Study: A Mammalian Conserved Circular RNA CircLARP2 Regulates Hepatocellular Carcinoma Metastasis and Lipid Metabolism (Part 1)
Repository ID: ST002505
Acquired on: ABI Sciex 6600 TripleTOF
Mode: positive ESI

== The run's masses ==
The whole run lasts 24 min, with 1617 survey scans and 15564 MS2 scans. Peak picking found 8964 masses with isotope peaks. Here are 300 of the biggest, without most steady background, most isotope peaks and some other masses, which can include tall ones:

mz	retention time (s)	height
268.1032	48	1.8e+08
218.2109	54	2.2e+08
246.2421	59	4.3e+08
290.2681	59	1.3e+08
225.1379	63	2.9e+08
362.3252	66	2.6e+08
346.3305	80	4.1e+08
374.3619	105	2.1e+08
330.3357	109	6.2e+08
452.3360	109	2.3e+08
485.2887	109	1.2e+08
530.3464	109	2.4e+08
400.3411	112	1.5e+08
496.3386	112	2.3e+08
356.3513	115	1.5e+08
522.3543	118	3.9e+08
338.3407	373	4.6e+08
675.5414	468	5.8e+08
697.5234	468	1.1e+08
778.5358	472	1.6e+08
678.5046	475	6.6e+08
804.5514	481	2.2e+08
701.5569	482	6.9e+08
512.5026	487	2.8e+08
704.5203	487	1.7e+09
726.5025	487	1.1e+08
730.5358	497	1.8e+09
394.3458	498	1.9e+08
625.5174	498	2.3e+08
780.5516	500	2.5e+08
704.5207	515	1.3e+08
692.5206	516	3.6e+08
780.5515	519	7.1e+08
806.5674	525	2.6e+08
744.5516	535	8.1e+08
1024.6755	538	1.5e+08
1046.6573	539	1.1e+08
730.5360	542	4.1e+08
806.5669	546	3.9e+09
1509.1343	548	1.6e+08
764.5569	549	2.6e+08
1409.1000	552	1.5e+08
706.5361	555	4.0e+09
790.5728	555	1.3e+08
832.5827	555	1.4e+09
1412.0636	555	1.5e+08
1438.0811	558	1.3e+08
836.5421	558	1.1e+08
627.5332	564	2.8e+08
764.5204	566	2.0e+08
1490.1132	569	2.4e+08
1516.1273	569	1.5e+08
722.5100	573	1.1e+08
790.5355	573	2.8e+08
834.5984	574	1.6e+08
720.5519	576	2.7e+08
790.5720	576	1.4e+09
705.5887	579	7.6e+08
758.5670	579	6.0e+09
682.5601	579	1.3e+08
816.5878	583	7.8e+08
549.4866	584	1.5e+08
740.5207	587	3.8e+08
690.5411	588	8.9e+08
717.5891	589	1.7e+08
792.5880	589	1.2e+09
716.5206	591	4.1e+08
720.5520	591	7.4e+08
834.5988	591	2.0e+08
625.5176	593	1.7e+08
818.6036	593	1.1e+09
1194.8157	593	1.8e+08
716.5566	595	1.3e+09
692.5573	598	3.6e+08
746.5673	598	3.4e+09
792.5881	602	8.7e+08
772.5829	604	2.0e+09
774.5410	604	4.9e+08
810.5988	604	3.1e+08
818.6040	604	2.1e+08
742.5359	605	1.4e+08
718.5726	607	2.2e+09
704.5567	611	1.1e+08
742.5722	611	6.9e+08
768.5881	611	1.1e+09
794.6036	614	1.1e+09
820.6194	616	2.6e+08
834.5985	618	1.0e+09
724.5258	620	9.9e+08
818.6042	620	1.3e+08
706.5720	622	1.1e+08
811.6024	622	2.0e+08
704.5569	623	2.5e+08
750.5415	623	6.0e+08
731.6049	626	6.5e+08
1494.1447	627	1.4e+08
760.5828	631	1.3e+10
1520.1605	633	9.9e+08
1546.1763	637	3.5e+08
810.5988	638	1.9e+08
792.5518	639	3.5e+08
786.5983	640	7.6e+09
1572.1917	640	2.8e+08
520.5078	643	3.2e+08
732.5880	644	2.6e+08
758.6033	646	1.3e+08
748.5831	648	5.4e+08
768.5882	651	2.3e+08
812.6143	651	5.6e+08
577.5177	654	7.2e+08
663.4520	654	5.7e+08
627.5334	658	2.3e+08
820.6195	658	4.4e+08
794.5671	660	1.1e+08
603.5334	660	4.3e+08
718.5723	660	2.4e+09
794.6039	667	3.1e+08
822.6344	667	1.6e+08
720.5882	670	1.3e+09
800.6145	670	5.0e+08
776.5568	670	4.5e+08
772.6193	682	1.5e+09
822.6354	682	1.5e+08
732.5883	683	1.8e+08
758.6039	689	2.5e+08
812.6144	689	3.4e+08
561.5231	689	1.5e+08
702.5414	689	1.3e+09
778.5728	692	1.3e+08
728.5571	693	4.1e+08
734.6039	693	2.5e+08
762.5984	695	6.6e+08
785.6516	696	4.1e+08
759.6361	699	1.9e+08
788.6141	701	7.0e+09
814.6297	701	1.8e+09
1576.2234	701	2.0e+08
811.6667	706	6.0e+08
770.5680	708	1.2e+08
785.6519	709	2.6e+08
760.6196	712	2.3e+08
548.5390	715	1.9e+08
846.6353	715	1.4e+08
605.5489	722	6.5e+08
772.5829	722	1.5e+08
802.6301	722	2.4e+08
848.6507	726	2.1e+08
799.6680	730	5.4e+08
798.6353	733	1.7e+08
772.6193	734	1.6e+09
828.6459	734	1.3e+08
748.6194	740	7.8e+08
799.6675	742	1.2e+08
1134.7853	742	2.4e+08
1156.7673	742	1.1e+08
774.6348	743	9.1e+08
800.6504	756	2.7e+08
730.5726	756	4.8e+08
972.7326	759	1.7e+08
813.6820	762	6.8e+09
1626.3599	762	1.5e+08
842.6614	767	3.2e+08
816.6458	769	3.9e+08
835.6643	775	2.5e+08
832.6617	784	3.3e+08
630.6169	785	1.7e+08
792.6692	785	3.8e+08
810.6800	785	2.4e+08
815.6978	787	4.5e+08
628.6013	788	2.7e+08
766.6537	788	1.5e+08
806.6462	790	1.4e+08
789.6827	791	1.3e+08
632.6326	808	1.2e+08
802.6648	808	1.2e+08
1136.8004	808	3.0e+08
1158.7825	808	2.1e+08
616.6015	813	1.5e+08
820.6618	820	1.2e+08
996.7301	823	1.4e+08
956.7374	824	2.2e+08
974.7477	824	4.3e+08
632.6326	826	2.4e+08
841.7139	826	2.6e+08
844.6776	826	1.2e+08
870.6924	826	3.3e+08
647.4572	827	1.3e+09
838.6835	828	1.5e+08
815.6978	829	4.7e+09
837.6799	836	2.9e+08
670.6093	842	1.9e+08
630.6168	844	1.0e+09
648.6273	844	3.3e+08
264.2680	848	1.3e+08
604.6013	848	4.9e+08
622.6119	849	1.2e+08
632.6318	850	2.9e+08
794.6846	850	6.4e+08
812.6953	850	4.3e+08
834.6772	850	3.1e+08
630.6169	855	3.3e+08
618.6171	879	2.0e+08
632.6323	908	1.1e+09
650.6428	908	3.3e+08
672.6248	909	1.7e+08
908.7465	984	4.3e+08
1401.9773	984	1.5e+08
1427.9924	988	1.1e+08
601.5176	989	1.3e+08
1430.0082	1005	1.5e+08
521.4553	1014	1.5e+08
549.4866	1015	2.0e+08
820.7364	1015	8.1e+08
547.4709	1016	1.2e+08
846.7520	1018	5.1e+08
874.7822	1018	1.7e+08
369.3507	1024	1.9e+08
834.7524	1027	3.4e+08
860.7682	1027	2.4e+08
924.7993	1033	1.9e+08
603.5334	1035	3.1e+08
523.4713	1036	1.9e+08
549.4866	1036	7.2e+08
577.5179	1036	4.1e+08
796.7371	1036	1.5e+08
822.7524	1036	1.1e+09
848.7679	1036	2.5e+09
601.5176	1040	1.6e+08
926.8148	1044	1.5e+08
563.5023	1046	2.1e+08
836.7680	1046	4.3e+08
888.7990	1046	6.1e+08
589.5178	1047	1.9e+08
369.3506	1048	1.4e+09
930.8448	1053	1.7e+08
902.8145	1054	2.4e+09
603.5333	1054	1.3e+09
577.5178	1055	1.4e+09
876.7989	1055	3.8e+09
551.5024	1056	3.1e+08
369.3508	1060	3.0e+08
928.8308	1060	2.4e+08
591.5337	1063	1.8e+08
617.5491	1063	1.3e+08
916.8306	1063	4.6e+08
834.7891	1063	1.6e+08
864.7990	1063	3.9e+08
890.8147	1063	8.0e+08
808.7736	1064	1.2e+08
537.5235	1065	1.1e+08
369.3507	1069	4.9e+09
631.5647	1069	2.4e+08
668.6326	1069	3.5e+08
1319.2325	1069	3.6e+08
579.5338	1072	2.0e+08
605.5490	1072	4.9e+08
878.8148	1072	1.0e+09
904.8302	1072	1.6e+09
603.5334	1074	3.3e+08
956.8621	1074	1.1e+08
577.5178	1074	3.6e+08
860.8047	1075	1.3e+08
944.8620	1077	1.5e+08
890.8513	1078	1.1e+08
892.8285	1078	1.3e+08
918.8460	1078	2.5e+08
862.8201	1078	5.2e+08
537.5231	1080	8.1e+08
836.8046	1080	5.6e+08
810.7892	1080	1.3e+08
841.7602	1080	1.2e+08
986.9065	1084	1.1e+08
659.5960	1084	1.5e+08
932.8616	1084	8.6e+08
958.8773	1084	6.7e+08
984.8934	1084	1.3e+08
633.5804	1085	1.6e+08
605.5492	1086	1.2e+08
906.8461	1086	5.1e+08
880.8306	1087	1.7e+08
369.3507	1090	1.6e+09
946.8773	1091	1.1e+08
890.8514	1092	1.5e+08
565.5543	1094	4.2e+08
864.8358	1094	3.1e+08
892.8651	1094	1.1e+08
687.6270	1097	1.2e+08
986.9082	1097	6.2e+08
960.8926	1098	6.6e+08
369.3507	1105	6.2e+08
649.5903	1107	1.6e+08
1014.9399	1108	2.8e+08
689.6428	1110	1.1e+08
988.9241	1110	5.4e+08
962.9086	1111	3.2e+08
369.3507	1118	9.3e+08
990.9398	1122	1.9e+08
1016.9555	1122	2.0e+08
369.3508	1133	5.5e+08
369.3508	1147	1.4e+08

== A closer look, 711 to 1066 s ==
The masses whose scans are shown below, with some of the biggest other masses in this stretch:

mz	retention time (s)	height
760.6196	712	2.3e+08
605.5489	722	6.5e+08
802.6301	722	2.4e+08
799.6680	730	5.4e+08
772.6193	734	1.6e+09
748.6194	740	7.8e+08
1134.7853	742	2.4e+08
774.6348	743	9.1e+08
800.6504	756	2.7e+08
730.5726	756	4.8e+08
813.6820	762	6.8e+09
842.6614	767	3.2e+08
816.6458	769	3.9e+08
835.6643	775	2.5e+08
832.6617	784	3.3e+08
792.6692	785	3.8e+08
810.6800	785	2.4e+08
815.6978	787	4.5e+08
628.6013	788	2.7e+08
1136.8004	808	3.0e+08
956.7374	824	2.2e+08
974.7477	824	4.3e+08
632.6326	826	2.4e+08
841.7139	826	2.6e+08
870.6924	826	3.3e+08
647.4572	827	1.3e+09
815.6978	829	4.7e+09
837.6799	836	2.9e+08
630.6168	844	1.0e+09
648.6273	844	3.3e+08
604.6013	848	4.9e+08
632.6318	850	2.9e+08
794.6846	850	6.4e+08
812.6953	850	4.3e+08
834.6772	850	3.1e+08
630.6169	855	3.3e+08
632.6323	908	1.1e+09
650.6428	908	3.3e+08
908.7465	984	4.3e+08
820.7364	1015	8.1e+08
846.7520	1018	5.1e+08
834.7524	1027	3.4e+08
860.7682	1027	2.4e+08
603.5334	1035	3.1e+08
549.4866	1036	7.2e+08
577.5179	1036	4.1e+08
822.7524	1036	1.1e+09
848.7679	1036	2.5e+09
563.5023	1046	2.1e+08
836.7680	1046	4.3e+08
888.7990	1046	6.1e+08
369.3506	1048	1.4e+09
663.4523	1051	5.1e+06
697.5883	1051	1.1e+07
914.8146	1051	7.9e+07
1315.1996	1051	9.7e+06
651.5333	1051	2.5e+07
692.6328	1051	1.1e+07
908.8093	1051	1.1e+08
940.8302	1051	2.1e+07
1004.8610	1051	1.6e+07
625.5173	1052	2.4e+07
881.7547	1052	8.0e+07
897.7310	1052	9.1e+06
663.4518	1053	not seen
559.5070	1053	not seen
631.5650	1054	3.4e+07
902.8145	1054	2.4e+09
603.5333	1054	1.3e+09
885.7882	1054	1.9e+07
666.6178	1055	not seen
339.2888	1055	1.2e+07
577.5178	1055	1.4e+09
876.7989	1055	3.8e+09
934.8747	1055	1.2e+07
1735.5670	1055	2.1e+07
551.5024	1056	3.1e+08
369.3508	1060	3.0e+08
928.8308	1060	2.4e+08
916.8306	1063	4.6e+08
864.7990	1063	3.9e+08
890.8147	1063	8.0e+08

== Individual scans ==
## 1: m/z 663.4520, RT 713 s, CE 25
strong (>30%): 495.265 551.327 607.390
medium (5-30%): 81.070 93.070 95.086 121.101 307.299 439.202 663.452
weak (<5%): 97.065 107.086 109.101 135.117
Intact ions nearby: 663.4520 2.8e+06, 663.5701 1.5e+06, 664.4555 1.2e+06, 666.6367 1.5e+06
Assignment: Assigned ions: 607.390 C38H56O4P+, 551.327 C34H48O4P+, 495.265 C30H40O4P+. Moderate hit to Tris(2,4-di-tert-butylphenyl)phosphate, c1cc(OP(=O)(Oc2ccc(C(C)(C)C)cc2C(C)(C)C)Oc2ccc(C(C)(C)C)cc2C(C)(C)C)c(C(C)(C)C)cc1C(C)(C)C; C42H63O4P as [M+H]+. The formula is firmer than the structure. Compound class: Organic acids and derivatives / Organic phosphoric acids and derivatives.

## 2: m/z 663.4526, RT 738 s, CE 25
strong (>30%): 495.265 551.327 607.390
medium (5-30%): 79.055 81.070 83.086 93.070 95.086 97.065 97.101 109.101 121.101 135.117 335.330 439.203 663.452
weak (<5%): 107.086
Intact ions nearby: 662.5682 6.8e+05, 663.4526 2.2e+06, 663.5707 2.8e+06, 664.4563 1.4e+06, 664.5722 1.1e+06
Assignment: [M+H]+ of C42H63O4P; probably Tris(2,4-di-tert-butylphenyl)phosphate, CC(C)(C)c1ccc(OP(=O)(Oc2ccc(C(C)(C)C)cc2C(C)(C)C)Oc2ccc(C(C)(C)C)cc2C(C)(C)C)c(C(C)(C)C)c1 or a near isomer. Estimated probability 0.72. Class: Organic phosphoric acids and derivatives. The spectrum may be mixed.
Ranked candidates for C42H63O4P [M+H]+:
  Tris(2,4-di-tert-butylphenyl)phosphate, CC(C)(C)c1ccc(OP(=O)(Oc2ccc(C(C)(C)C)cc2C(C)(C)C)Oc2ccc(C(C)(C)C)cc2C(C)(C)C)c(C(C)(C)C)c1, p=0.48
  tris(3,5-ditert-butylphenyl) phosphate, CC(C)(C)c1cc(OP(=O)(Oc2cc(C(C)(C)C)cc(C(C)(C)C)c2)Oc2cc(C(C)(C)C)cc(C(C)(C)C)c2)cc(C(C)(C)C)c1, p=0.04
  something else, p=0.48

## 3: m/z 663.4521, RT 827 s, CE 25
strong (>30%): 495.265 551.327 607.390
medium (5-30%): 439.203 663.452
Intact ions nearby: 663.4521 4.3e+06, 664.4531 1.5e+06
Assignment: Fragments: 607.390 C38H56O4P+, 551.327 C34H48O4P+, 495.265 C30H40O4P+, 439.203 C26H32O4P+. [M+H]+, C42H63O4P, CC(C)(C)c1ccc(OP(=O)(Oc2ccc(C(C)(C)C)cc2C(C)(C)C)Oc2ccc(C(C)(C)C)cc2C(C)(C)C)c(C(C)(C)C)c1, Tris(2,4-di-tert-butylphenyl)phosphate [level 2] A positional isomer or stereoisomer could give the same spectrum. Belongs to Organic phosphoric acids and derivatives.

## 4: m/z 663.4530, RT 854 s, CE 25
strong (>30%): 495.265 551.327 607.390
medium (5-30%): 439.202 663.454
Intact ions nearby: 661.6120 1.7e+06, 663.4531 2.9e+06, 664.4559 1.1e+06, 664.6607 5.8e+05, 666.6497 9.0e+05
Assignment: Tris(2,4-di-tert-butylphenyl)phosphate, C42H63O4P, [M+H]+, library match (level 2). SMILES CC(C)(C)c1ccc(OP(=O)(Oc2ccc(C(C)(C)C)cc2C(C)(C)C)Oc2ccc(C(C)(C)C)cc2C(C)(C)C)c(C(C)(C)C)c1. Class: Organic acids and derivatives / Organic phosphoric acids and derivatives.

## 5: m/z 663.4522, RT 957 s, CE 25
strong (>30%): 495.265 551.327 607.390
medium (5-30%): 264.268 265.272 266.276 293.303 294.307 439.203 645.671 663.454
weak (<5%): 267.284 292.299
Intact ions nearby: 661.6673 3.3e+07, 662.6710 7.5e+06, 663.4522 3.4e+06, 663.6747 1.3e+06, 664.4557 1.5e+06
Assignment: Ion formula probably C42H64O4P+. This spectrum alone may not be enough to confirm it. Estimated probability 0.75.
Ranked candidates for C42H63O4P [M+H]+:
  Tris(2,4-di-tert-butylphenyl)phosphate, CC(C)(C)c1ccc(OP(=O)(Oc2ccc(C(C)(C)C)cc2C(C)(C)C)Oc2ccc(C(C)(C)C)cc2C(C)(C)C)c(C(C)(C)C)c1, p=0.36
  tris(3,5-ditert-butylphenyl) phosphate, CC(C)(C)c1cc(OP(=O)(Oc2cc(C(C)(C)C)cc(C(C)(C)C)c2)Oc2cc(C(C)(C)C)cc(C(C)(C)C)c2)cc(C(C)(C)C)c1, p=0.08
  something else, p=0.56

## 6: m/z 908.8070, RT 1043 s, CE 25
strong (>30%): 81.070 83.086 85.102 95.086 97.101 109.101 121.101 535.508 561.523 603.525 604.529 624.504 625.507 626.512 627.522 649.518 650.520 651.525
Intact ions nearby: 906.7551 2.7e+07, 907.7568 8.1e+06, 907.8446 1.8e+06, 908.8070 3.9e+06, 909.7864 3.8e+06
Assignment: Small ions: 97.101 C7H13+, 95.086 C7H11+, 85.102 C6H13+, 83.086 C6H11+, 81.070 C6H9+.

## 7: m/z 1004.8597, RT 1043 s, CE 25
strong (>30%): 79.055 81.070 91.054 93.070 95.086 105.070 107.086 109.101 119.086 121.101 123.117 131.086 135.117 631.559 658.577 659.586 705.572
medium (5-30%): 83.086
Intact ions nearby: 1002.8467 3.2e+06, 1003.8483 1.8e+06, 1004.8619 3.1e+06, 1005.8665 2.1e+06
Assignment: Assigned product ions: 658.577 C42H76NO4+, 95.086 C7H11+. Ion formula probably C65H114NO6+. Estimated probability 0.72.

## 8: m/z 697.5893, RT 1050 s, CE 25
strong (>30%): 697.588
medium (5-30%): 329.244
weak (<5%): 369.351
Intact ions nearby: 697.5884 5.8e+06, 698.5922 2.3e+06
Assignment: Ion C47H78NaO2+, likely [M+Na]+ of C47H78O2; structure open. Estimated probability 0.95. Class: Steroids and steroid derivatives.

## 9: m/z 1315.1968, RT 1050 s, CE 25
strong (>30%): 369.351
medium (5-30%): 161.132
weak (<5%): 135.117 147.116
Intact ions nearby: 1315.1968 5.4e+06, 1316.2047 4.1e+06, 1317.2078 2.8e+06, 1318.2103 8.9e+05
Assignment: Ion formula C90H156NO4+; adduct and structure open. Another ion of the same compound would help confirm this.

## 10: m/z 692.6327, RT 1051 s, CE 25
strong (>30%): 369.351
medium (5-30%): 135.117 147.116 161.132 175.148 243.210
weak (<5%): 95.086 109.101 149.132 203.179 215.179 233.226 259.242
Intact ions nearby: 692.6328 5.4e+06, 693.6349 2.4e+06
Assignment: Appears at about the same time as scan 8, and the two masses fit one molecule, C47H78O2, as [M+Na]+ there and [M+NH4]+ here. Assigned ions: 369.351 C27H45+, 243.210 C18H27+, 175.148 C13H19+, 161.132 C12H17+, 147.116 C11H15+, 135.117 C10H15+. Lipid: CE 20:3 (C47H78O2, [M+NH4]+).

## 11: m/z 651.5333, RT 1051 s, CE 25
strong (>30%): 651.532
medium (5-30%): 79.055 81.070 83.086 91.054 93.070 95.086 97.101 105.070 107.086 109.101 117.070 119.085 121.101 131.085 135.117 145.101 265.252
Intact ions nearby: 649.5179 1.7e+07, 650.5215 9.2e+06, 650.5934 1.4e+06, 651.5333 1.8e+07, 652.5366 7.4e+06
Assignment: Fragments: 95.086 C7H11+, 81.070 C6H9+. Ion C43H71O4+, likely [M+H-H2O]+ of C43H72O5; structure open. Estimated probability 0.89. Class: Glycerolipids.

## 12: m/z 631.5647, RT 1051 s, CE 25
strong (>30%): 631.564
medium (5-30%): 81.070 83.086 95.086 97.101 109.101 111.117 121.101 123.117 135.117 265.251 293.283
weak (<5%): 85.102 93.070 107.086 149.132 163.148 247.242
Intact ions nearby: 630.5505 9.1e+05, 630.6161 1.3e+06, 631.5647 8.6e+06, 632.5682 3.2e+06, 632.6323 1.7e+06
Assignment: Ion formula C41H75O4+; adduct and structure open. Estimated probability 0.95. Class: Glycerolipids.

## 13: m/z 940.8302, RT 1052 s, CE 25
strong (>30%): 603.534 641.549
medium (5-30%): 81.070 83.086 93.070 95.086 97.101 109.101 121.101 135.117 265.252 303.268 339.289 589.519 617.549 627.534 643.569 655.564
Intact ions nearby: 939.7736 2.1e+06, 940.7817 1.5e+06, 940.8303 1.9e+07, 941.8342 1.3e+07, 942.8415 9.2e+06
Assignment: triacylglycerol; TG 57:5; C60H106O6; [M+NH4]+.

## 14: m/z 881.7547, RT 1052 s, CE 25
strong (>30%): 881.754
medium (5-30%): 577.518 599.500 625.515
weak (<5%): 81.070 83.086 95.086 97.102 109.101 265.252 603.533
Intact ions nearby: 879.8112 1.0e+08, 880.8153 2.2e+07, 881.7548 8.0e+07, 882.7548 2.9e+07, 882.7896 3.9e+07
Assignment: Fragments: 603.533 C37H72NaO4+, 599.500 C37H68NaO4+, 577.518 C35H70NaO4+, 265.252 C18H33O+, 95.086 C7H11+, 83.086 C6H11+. Ion C55H102NaO6+, likely [M+Na]+ of C55H102O6; structure open. Estimated probability 0.98. Class: Glycerolipids.

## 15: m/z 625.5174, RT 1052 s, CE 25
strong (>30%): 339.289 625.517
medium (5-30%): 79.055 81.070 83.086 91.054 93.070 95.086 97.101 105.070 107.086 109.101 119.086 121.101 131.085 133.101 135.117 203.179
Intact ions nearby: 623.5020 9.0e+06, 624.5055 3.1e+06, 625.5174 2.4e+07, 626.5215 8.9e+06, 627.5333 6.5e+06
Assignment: Ion C41H69O4+, likely [M+H-H2O]+ of C41H70O5; structure open. Estimated probability 0.97. Class: Glycerolipids.

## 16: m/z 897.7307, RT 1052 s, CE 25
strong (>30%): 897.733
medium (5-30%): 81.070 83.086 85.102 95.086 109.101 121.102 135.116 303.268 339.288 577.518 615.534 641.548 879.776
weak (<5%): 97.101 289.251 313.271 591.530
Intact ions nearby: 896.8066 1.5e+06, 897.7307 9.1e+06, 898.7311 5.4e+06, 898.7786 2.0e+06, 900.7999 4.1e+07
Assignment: Elutes with scan 14, and together they fit one molecule, C55H102O6, as [M+Na]+ there and [M+K]+ here. So this ion is probably C55H102KO6+.

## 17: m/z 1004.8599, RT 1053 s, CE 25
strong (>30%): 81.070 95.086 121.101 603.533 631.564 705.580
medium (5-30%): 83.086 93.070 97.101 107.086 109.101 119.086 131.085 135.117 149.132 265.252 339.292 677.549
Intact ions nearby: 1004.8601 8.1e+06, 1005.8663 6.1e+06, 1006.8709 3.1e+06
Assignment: Assigned ions: 705.580 C47H77O4+, 603.533 C39H71O4+. Ion formula C65H114NO6+; adduct and structure open. Estimated probability 0.97. Class: Glycerolipids.

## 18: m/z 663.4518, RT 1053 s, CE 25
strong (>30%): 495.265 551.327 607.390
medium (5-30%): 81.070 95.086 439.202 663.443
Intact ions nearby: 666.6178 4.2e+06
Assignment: Fragments: 607.390 C38H56O4P+, 551.327 C34H48O4P+, 495.265 C30H40O4P+. [M+H]+ of Tris(2,4-di-tert-butylphenyl)phosphate (C42H63O4P); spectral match. CC(C)(C)c1ccc(OP(=O)(Oc2ccc(C(C)(C)C)cc2C(C)(C)C)Oc2ccc(C(C)(C)C)cc2C(C)(C)C)c(C(C)(C)C)c1. Belongs to Organic acids and derivatives > Organic phosphoric acids and derivatives.

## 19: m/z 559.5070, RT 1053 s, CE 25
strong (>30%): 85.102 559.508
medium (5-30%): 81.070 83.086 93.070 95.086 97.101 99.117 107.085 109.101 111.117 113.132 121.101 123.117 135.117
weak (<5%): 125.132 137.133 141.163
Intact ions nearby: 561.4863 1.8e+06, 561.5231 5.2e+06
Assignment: Ion formula C37H67O3+; adduct and structure open. Another ion of the same compound would help confirm this. Estimated probability 0.94.

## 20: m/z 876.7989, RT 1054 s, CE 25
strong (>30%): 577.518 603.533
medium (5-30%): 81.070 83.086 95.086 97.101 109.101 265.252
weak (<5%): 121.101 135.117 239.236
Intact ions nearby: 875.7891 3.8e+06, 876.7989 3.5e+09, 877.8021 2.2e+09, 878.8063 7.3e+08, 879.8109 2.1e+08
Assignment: Assigned product ions: 603.533 C39H71O4+, 109.101 C8H13+, 97.101 C7H13+, 95.086 C7H11+, 83.086 C6H11+, 81.070 C6H9+. Level 3: TG 52:2 | C55H102O6 | [M+NH4]+.

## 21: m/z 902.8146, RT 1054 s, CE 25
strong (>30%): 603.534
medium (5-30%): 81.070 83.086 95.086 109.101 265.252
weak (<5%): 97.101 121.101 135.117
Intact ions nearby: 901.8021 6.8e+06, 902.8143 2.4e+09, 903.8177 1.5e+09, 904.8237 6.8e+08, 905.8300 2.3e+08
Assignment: Level 3: TG 54:3 | C57H104O6 | [M+NH4]+.

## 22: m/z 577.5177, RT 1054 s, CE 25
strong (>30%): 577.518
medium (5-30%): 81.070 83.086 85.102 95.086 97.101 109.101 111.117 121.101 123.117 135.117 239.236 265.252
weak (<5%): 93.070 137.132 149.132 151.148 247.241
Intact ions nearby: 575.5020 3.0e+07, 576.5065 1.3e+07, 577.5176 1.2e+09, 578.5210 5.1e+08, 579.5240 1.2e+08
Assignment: Ion formula C37H69O4+; adduct and structure open. Estimated probability 1.00. Class: Glycerolipids.

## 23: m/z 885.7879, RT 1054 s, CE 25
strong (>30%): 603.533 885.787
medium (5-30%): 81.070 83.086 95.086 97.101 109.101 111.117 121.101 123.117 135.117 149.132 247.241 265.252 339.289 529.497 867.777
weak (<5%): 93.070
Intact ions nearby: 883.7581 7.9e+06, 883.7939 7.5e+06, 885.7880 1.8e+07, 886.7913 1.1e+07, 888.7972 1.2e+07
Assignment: Comes out with scan 21, and together they fit one molecule, C57H104O6, as [M+NH4]+ there and [M+H]+ here. That would make the ion C57H105O6+.

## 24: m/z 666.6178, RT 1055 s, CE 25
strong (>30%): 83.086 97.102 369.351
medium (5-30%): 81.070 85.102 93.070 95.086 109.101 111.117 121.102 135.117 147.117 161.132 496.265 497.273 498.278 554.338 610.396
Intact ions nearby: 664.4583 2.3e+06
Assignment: CE 18:2, C45H76O2, [M+NH4]+; cholesteryl ester by its class-specific fragments.

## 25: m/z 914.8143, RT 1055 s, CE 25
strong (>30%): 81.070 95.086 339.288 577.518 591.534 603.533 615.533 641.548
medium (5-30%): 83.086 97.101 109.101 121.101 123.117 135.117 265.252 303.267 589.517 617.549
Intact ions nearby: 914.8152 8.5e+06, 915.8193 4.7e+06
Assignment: triacylglycerol; TG 55:4; C58H104O6; [M+NH4]+.

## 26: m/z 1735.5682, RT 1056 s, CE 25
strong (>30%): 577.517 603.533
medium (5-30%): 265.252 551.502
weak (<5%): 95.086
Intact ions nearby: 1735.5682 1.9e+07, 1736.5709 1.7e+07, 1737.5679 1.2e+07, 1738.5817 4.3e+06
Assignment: Comes out with scan 20, and together they fit one molecule, C55H102O6, as [M+NH4]+ there and [2M+NH4]+ here. That would make the ion C110H208NO12+.

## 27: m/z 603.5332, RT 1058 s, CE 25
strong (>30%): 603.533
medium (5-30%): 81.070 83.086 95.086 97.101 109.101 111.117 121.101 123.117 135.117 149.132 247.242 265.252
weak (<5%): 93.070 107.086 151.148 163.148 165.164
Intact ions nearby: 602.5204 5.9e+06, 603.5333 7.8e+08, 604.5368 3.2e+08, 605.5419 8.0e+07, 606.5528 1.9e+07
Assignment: Comes out with scan 20, which has this ion among its fragments, so it may be a piece broken off in the ion source. Without that clue: Ion formula C39H71O4+; adduct and structure open. Estimated probability 1.00. Class: Glycerolipids.

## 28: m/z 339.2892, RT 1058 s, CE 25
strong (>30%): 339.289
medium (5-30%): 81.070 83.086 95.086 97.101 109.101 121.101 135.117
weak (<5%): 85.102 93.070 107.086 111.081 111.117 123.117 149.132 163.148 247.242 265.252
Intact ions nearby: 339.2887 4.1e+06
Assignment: Assigned ions: 95.086 C7H11+, 83.086 C6H11+. Ion formula C21H39O3+; adduct and structure open. Estimated probability 1.00. Class: Glycerolipids. May be an in-source fragment.

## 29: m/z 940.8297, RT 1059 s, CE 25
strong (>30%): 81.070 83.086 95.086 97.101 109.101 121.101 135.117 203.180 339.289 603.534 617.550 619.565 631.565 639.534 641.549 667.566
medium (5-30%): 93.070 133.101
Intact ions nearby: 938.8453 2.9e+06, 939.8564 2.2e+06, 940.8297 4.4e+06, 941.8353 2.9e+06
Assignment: Assigned ions: 641.549 C42H73O4+, 619.565 C40H75O4+, 617.550 C40H73O4+, 109.101 C8H13+, 95.086 C7H11+, 81.070 C6H9+. Ion C60H110NO6+, likely [M+NH4]+ of C60H106O6; structure open. Estimated probability 0.93. Class: Glycerolipids.

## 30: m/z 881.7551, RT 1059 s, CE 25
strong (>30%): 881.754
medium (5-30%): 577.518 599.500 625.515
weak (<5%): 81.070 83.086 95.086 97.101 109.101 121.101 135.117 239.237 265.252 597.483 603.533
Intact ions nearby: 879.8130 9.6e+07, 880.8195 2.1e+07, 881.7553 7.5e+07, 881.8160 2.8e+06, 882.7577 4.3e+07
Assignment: Assigned product ions: 599.500 C37H68NaO4+, 95.086 C7H11+. Ion C55H102NaO6+, likely [M+Na]+ of C55H102O6; structure open. Estimated probability 0.98. Class: Glycerolipids.

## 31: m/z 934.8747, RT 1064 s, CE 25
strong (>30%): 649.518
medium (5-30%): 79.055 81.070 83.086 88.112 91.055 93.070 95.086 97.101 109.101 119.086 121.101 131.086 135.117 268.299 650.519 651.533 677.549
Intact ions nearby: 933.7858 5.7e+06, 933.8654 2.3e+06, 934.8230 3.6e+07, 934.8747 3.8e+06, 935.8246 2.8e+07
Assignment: Small ions: 95.086 C7H11+, 93.070 C7H9+, 91.055 C7H7+, 88.112 C5H14N+, 81.070 C6H9+. The spectrum may be mixed.

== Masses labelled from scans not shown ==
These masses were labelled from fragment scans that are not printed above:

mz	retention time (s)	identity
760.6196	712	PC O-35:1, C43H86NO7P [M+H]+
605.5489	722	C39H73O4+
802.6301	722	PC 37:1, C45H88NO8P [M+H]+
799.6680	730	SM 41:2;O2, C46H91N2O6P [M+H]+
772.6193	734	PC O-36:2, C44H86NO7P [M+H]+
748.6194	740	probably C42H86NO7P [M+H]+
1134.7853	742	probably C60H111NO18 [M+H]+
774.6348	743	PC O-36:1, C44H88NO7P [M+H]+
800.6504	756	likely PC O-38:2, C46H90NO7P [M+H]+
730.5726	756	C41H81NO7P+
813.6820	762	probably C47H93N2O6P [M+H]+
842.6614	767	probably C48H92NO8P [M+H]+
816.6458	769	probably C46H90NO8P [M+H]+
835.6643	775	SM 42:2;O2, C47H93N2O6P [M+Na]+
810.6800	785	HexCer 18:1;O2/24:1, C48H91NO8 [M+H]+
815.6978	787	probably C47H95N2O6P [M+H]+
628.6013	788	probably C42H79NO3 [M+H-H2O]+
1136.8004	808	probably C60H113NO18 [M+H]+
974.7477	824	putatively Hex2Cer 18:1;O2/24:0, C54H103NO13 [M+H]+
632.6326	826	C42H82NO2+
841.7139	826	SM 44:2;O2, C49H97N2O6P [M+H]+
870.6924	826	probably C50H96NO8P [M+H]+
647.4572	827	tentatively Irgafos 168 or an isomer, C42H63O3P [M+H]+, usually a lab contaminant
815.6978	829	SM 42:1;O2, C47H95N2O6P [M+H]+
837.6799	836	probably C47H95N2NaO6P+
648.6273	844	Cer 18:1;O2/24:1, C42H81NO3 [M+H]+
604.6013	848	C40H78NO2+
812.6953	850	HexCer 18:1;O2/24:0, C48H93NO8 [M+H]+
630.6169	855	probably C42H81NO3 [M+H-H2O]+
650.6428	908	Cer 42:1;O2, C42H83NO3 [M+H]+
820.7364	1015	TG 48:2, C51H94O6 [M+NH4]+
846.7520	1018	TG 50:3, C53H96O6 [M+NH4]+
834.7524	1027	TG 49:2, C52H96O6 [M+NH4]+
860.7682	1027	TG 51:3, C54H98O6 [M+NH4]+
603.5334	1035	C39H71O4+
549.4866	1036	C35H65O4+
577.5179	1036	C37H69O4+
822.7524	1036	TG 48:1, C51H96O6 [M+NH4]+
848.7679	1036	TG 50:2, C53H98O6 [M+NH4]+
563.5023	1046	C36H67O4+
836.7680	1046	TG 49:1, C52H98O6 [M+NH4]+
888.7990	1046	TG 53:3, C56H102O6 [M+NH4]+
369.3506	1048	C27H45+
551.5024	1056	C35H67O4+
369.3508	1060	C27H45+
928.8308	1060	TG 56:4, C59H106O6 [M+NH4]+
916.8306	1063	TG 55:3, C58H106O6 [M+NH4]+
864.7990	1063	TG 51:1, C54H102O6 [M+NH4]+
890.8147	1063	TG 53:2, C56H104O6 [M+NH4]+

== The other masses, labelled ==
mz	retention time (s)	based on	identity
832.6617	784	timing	probably [M+Na]+ of the molecule that gives 810.6800 (HexCer 18:1;O2/24:1)
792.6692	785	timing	probably [M+H-H2O]+ of the molecule that gives 810.6800 (HexCer 18:1;O2/24:1)
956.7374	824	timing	probably [M+H-H2O]+ of the molecule that gives 974.7477 (putatively Hex2Cer 18:1;O2/24:0)
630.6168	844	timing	probably [M+H-H2O]+ of the molecule that gives 648.6273 (Cer 18:1;O2/24:1)
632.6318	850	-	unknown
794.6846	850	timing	probably [M+H-H2O]+ of the molecule that gives 812.6953 (HexCer 18:1;O2/24:0)
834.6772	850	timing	probably [M+Na]+ of the molecule that gives 812.6953 (HexCer 18:1;O2/24:0)
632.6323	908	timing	probably [M+H-H2O]+ of the molecule that gives 650.6428 (Cer 42:1;O2)
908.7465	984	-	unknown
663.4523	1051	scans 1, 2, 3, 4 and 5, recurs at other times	likely Tris(2,4-di-tert-butylphenyl)phosphate or an isomer, C42H63O4P [M+H]+ (the spectrum may be mixed), usually a lab contaminant (perhaps background, or a peak's tail)
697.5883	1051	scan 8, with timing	probably [M+Na]+ of the molecule that gives 692.6328 (CE 20:3)
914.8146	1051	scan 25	TG 55:4, C58H104O6 [M+NH4]+
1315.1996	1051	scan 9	probably C90H156NO4+
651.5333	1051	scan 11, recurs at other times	probably C43H72O5 [M+H-H2O]+ (perhaps background, or a peak's tail)
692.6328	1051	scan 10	CE 20:3, C47H78O2 [M+NH4]+
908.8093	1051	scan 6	unknown
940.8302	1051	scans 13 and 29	TG 57:5, C60H106O6 [M+NH4]+
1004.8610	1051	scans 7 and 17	tentatively C65H114NO6+
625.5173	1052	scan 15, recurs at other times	probably C41H70O5 [M+H-H2O]+ (perhaps background, or a peak's tail)
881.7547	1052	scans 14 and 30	probably C55H102O6 [M+Na]+
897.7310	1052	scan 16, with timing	probably [M+K]+ of the molecule that gives 881.7547 (C55H102O6)
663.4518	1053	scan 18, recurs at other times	putatively Tris(2,4-di-tert-butylphenyl)phosphate, C42H63O4P [M+H]+, usually a lab contaminant (not in the survey scan, so doubtful) (perhaps background, or a peak's tail)
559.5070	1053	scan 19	probably C37H67O3+ (not in the survey scan, so doubtful)
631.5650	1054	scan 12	C41H75O4+
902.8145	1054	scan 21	TG 54:3, C57H104O6 [M+NH4]+
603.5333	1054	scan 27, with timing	C39H71O4+, probably an in-source fragment of the molecule that gives 876.7989 (TG 52:2)
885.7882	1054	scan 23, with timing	probably [M+H]+ of the molecule that gives 902.8145 (TG 54:3)
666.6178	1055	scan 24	CE 18:2, C45H76O2 [M+NH4]+ (not in the survey scan, so doubtful)
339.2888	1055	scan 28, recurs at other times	C21H39O3+ (perhaps background, or a peak's tail)
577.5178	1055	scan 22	C37H69O4+
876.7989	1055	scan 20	TG 52:2, C55H102O6 [M+NH4]+
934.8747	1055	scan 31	unknown
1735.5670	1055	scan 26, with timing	probably [2M+NH4]+ of the molecule that gives 876.7989 (TG 52:2)

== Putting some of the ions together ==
- At 785 s, 3 masses probably come from one molecule, HexCer 18:1;O2/24:1 (C48H91NO8): 810.6800 [M+H]+, 832.6617 [M+Na]+ and 792.6692 [M+H-H2O]+.
- At 824 s, 2 masses probably come from one molecule, putatively Hex2Cer 18:1;O2/24:0 (C54H103NO13): 974.7477 [M+H]+ and 956.7374 [M+H-H2O]+.
- At 844 s, 2 masses probably come from one molecule, Cer 18:1;O2/24:1 (C42H81NO3): 648.6273 [M+H]+ and 630.6168 [M+H-H2O]+.
- At 850 s, 3 masses probably come from one molecule, HexCer 18:1;O2/24:0 (C48H93NO8): 812.6953 [M+H]+, 834.6772 [M+Na]+ and 794.6846 [M+H-H2O]+.
- At 908 s, 2 masses probably come from one molecule, Cer 42:1;O2 (C42H83NO3): 650.6428 [M+H]+ and 632.6323 [M+H-H2O]+.
- At 1051 s, 2 masses probably come from one molecule, CE 20:3 (C47H78O2): 692.6328 [M+NH4]+ and 697.5883 [M+Na]+.
- At 1052 s, 2 masses probably come from one molecule, C55H102O6: 881.7547 [M+Na]+ and 897.7310 [M+K]+.
- At 1054 s, 2 masses probably come from one molecule, TG 54:3 (C57H104O6): 902.8145 [M+NH4]+ and 885.7882 [M+H]+.
- At 1055 s, 3 masses probably come from one molecule, TG 52:2 (C55H102O6): 876.7989 [M+NH4]+, 1735.5670 [2M+NH4]+ and 603.5333 fragment.